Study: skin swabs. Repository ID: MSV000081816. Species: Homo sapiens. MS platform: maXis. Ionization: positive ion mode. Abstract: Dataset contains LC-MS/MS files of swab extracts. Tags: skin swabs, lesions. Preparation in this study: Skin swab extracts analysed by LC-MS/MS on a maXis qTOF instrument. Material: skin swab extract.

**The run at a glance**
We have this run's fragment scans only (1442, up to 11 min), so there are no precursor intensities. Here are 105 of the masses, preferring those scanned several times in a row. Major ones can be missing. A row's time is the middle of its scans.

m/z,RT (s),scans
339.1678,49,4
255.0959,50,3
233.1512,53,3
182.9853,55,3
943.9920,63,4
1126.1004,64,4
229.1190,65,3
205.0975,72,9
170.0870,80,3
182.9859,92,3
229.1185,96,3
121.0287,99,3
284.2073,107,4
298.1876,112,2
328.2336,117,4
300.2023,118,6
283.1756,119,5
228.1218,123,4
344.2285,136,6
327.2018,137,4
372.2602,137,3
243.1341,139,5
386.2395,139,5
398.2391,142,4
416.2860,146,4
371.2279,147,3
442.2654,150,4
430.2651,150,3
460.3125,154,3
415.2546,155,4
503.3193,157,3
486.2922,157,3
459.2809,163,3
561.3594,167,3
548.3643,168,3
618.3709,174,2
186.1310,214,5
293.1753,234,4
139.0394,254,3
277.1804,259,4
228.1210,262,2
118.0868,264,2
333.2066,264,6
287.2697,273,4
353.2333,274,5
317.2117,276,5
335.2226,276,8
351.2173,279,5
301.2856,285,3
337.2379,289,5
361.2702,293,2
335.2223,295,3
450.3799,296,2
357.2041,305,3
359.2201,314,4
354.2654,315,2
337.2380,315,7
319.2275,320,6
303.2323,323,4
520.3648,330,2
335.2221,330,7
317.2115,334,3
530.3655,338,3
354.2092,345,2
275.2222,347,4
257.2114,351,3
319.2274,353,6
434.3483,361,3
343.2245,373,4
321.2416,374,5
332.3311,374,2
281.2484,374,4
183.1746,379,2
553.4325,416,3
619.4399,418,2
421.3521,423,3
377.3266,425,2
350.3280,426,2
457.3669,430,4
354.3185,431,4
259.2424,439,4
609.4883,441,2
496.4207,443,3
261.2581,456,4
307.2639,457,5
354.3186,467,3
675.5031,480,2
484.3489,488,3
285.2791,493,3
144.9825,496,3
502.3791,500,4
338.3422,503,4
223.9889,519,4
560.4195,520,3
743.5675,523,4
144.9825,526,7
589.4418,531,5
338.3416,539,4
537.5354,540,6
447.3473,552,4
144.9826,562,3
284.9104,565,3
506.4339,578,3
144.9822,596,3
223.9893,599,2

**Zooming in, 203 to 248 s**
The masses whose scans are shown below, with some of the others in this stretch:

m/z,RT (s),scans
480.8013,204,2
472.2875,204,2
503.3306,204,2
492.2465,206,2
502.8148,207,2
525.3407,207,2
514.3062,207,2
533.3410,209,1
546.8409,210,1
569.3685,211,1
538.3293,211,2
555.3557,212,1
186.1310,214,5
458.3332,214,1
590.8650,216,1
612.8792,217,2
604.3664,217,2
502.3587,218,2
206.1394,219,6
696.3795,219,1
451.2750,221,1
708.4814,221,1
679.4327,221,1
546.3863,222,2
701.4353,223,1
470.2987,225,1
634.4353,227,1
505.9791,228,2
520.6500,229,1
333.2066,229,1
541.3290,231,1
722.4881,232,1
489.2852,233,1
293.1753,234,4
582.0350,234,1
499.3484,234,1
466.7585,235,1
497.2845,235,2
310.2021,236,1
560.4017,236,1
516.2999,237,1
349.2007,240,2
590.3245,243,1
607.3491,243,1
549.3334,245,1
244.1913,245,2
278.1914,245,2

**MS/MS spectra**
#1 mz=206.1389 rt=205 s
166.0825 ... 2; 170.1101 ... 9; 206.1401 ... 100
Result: Ion formula probably C9H20NO4+. This scan alone may not settle the call.

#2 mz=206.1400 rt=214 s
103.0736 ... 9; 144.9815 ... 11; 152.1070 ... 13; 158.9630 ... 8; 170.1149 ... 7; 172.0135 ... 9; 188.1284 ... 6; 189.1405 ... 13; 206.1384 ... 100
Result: Composition C9H20NO4+; not identified further. This scan alone may not settle the call.

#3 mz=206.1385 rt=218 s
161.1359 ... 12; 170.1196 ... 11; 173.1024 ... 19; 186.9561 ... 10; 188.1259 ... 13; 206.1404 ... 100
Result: Ion formula probably C9H20NO4+.

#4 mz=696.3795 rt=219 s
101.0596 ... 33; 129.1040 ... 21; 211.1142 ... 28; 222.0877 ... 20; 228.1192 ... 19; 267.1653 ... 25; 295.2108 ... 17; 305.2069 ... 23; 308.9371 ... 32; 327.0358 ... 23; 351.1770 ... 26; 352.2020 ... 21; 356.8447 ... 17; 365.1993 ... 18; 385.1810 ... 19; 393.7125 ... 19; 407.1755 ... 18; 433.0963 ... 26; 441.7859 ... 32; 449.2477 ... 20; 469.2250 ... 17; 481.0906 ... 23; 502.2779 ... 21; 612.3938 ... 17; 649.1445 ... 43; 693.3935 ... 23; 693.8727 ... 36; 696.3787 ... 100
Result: Fragments with one fitting formula: 129.1040 C6H13N2O+. No formula scored well. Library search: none.

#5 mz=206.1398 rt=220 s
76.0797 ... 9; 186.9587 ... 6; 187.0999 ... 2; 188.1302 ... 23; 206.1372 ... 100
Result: [M+H]+ of C9H19NO4; best candidate, uncertain: Dexpanthenol, CC(C)(CO)C(O)C(=O)NCCCO. (p = 0.59).
Fragment ions: 206.1372: C9H20NO4+ precursor; 188.1302: C9H18NO3+
Structure candidates for C9H19NO4 [M+H]+, most likely first: Dexpanthenol, CC(C)(CO)C(O)C(=O)NCCCO, p=0.59; none of these, p=0.41

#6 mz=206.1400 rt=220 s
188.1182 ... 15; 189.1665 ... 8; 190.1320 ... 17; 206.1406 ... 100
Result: Composition C9H20NO4+; not identified further. This scan alone may not settle the call.

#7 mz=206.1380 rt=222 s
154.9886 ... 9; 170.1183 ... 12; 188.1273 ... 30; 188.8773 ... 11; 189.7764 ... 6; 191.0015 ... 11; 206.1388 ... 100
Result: [M+H]+ of C9H19NO4; best candidate, uncertain: Dexpanthenol, CC(C)(CO)C(O)C(=O)NCCCO. (p = 0.51).
Fragment ions: 206.1388: C9H20NO4+ precursor; 188.1273: C9H18NO3+; 170.1183: C9H16NO2+
Structure candidates for C9H19NO4 [M+H]+, most likely first: Dexpanthenol, CC(C)(CO)C(O)C(=O)NCCCO, p=0.51; 2-propylazepane-3,4,5,6-tetrol, CCCC1NCC(O)C(O)C(O)C1O, p=0.06; 2-(hydroxymethyl)-6-propylpiperidine-3,4,5-triol, CCCC1NC(CO)C(O)C(O)C1O, p=0.06; none of these, p=0.37

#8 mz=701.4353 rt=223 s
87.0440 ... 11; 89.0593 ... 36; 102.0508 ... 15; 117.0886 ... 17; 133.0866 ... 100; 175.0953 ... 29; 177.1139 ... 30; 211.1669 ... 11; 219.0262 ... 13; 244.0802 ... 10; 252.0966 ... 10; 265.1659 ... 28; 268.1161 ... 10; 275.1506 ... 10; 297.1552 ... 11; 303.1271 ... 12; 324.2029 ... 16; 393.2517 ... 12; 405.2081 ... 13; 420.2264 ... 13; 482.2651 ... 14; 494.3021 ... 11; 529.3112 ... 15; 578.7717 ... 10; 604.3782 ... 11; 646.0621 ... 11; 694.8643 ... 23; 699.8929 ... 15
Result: Fragments with one fitting formula: 89.0593 C4H9O2+, 87.0440 C4H7O2+. Possible markers: 89.0593 (polyethylene glycol unit). No formula scored well. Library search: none.

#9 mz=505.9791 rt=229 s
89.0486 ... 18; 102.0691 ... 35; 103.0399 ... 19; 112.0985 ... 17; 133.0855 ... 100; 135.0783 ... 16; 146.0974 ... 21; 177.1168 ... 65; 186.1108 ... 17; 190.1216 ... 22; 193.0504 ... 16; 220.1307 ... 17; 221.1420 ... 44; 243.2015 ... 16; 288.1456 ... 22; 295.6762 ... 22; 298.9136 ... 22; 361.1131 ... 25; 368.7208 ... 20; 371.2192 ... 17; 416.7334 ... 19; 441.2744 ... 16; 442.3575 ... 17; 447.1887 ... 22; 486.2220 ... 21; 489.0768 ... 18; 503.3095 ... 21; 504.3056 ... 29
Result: No formula scored well. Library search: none.

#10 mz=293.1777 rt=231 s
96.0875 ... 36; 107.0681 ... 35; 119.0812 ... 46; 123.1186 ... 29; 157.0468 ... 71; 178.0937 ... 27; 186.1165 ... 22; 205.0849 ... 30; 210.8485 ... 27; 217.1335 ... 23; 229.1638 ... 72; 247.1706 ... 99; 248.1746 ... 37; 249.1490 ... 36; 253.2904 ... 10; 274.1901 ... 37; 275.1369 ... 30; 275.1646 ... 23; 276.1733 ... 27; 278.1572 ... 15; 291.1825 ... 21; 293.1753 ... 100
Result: Ion formula probably C17H25O4+. This scan alone may not settle the call. Some main peaks are unassigned, so the spectrum may be mixed.

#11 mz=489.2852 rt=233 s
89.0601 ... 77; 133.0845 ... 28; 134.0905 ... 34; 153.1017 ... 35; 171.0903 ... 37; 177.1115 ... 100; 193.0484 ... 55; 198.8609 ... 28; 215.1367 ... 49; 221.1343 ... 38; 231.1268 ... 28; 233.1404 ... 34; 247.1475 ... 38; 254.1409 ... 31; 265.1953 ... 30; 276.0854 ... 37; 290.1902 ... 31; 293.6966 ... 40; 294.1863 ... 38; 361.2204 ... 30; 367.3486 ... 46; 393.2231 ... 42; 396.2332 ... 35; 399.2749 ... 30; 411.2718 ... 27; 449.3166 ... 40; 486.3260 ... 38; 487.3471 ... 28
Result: Fragments with one fitting formula: 89.0601 C4H9O2+. Possible markers: 89.0601 (polyethylene glycol unit). No formula scored well. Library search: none.

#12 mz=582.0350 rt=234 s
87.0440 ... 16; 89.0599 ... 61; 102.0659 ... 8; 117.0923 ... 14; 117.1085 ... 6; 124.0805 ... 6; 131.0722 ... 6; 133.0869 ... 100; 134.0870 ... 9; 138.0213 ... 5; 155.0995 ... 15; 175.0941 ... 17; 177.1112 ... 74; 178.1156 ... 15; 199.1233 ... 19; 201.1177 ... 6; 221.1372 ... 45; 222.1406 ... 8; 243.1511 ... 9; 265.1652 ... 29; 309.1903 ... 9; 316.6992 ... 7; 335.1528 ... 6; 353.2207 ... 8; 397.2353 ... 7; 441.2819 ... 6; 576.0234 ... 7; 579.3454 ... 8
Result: Fragments with one fitting formula: 89.0599 C4H9O2+, 87.0440 C4H7O2+. Possible markers: 89.0599 (polyethylene glycol unit). No formula scored well. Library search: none.

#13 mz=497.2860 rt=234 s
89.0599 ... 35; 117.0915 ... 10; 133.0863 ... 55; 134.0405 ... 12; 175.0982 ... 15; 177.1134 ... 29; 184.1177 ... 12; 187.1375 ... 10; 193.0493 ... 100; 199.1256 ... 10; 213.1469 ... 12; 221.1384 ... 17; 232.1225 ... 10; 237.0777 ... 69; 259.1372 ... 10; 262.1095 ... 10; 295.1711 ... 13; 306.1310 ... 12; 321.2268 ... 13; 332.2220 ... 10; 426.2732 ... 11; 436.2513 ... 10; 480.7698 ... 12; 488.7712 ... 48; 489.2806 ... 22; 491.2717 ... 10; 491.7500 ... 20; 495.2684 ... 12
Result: Fragments with one fitting formula: 89.0599 C4H9O2+. Possible markers: 89.0599 (polyethylene glycol unit). No formula scored well. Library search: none.

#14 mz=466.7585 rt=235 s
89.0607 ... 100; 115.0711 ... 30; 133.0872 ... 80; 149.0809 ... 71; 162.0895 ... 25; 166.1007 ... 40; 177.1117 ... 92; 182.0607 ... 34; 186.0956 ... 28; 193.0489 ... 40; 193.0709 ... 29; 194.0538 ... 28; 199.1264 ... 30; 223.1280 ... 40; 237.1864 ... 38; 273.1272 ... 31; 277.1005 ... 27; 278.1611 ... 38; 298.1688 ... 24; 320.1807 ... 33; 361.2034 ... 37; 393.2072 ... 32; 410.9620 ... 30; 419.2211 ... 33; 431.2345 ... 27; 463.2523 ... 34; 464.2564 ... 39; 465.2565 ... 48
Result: Fragments with one fitting formula: 89.0607 C4H9O2+. Possible markers: 89.0607 (polyethylene glycol unit). No formula scored well. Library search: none.

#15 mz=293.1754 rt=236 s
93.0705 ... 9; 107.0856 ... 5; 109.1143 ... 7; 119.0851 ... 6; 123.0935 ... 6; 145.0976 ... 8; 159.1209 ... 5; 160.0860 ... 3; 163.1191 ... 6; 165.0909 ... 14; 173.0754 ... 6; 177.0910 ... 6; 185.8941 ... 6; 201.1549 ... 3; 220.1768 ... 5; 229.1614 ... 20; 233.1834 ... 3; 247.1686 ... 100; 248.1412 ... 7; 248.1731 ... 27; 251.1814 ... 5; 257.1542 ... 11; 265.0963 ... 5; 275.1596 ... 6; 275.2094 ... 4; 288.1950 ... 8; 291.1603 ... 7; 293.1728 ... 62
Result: C17H25O4+; most likely C17H24O4 as [M+H]+. No structure assigned. (p = 0.76).
Fragment ions: 293.1728: C17H25O4+ precursor; 257.1542: C17H21O2+; 247.1686: C16H23O2+; 177.0910: C11H13O2+; 165.0909: C10H13O2+; 119.0851: C9H11+; 107.0856: C8H11+; 93.0705: C7H9+

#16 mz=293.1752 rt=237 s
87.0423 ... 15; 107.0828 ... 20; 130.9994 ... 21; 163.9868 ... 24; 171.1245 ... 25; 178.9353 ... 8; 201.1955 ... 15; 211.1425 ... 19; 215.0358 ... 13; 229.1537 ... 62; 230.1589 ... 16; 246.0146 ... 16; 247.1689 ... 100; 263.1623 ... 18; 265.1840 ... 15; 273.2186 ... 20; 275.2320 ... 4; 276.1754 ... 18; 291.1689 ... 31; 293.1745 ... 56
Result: Ion formula probably C17H25O4+. Some main peaks are unassigned, so the spectrum may be mixed.

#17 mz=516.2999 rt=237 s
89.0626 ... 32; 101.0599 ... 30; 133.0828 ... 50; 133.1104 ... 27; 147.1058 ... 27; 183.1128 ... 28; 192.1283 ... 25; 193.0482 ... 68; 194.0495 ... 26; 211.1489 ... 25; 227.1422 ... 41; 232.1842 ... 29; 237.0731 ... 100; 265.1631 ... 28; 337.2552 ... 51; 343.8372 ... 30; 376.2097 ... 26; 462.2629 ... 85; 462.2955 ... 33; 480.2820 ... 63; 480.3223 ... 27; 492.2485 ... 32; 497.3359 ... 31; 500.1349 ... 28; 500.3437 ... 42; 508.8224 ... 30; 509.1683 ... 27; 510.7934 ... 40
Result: Neutral losses: HCl to 480.3223, 2 H2O to 480.2820. No formula scored well. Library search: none.

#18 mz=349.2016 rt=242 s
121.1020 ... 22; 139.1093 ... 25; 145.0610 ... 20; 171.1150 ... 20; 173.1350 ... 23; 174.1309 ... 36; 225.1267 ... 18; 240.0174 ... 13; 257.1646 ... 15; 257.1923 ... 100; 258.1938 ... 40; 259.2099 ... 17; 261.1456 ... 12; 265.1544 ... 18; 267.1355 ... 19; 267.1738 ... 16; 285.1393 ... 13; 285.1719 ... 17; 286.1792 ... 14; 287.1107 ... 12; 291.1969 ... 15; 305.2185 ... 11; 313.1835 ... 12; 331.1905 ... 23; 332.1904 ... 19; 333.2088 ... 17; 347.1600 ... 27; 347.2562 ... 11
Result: Neutral losses: H2O to 331.1905, 2 H2O to 313.1835. Fragments with one fitting formula: 121.1020 C9H13+. No formula scored well. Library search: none.

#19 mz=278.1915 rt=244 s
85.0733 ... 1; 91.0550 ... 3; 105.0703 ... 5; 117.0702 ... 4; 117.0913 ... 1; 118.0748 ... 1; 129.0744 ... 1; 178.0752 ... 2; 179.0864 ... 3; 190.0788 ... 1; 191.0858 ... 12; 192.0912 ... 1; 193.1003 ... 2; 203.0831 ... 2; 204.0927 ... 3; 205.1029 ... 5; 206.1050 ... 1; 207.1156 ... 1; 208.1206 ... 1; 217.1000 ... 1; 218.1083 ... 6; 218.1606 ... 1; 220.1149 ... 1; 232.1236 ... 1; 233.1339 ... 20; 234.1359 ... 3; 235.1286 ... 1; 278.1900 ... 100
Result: Composition C20H24N+; not identified further. (p = 1.00).
Fragment ions: 278.1900: C20H24N+ precursor; 233.1339: C18H17+; 207.1156: C16H15+; 205.1029: C16H13+; 193.1003: C15H13+; 191.0858: C15H11+; 179.0864: C14H11+; 117.0702: C9H9+; 105.0703: C8H9+; 91.0550: C7H7+

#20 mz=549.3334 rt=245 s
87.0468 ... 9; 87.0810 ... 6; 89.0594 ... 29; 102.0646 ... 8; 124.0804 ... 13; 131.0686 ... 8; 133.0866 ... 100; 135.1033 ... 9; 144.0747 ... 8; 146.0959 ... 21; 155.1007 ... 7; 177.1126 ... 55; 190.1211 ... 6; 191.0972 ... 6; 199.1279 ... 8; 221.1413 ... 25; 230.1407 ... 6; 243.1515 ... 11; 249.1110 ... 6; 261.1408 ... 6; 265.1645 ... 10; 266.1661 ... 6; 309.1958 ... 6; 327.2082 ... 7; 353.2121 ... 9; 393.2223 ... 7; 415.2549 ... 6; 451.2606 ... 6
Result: Fragments with one fitting formula: 102.0646 C3H8N3O+, 89.0594 C4H9O2+. Possible markers: 89.0594 (polyethylene glycol unit). No formula scored well. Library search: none.

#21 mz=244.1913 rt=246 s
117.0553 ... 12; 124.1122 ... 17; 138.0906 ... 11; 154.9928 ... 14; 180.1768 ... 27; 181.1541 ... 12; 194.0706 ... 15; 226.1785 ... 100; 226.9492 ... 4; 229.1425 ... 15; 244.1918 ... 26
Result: [M+H]+ of C13H25NO3; probably N-Undecanoylglycine, CCCCCCCCCCC(=O)NCC(=O)O or a near isomer. (p = 0.76).
Fragment ions: 244.1918: C13H26NO3+ precursor; 226.1785: C13H24NO2+; 124.1122: C8H14N+; 117.0553: C5H9O3+

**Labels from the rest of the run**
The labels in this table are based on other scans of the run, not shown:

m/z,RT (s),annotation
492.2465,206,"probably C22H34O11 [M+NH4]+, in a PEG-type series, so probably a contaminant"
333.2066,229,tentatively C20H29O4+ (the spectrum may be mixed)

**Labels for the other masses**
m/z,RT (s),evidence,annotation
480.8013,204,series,"likely an ethoxylated polymer, one of a series 44.026 Da apart in neutral mass"
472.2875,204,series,"likely an ethoxylated polymer, one of a series 44.026 Da apart in neutral mass"
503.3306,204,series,"likely an ethoxylated polymer, one of a series 44.026 Da apart in neutral mass"
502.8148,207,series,"likely an ethoxylated polymer, one of a series 44.026 Da apart in neutral mass"
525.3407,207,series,"likely an ethoxylated polymer, one of a series 44.026 Da apart in neutral mass"
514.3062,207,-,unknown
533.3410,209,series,"likely an ethoxylated polymer, one of a series 44.026 Da apart in neutral mass"
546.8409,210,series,"likely an ethoxylated polymer, one of a series 44.026 Da apart in neutral mass"
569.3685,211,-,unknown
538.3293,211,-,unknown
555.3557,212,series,"likely an ethoxylated polymer, one of a series 44.026 Da apart in neutral mass"
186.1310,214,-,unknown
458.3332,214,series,"likely an ethoxylated polymer, one of a series 44.026 Da apart in neutral mass"
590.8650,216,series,"likely an ethoxylated polymer, one of a series 44.026 Da apart in neutral mass"
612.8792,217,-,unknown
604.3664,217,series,"likely an ethoxylated polymer, one of a series 44.026 Da apart in neutral mass"
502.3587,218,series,"likely an ethoxylated polymer, one of a series 44.026 Da apart in neutral mass"
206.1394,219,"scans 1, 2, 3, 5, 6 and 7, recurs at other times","tentatively Dexpanthenol, C9H19NO4 [M+H]+ (perhaps background, or a peak's tail)"
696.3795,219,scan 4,unknown
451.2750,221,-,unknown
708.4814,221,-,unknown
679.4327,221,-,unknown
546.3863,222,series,"likely an ethoxylated polymer, one of a series 44.026 Da apart in neutral mass"
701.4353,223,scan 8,unknown
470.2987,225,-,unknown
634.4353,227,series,"likely an ethoxylated polymer, one of a series 44.026 Da apart in neutral mass"
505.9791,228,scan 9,unknown
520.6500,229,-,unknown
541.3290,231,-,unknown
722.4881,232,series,"likely an ethoxylated polymer, one of a series 44.026 Da apart in neutral mass"
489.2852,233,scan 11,unknown
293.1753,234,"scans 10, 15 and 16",probably C17H24O4 [M+H]+
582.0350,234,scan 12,unknown
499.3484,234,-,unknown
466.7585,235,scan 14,unknown
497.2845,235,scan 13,unknown
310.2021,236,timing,probably [M+NH4]+ of the molecule that gives 293.1753 (C17H24O4)
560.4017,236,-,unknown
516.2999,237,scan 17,unknown
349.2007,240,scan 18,unknown
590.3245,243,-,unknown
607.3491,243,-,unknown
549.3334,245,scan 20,unknown
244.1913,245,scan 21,"likely N-Undecanoylglycine or an isomer, C13H25NO3 [M+H]+"
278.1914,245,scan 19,C20H24N+

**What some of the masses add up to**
- At 234 s, 2 masses probably come from one molecule, C17H24O4: 293.1753 [M+H]+ and 310.2021 [M+NH4]+.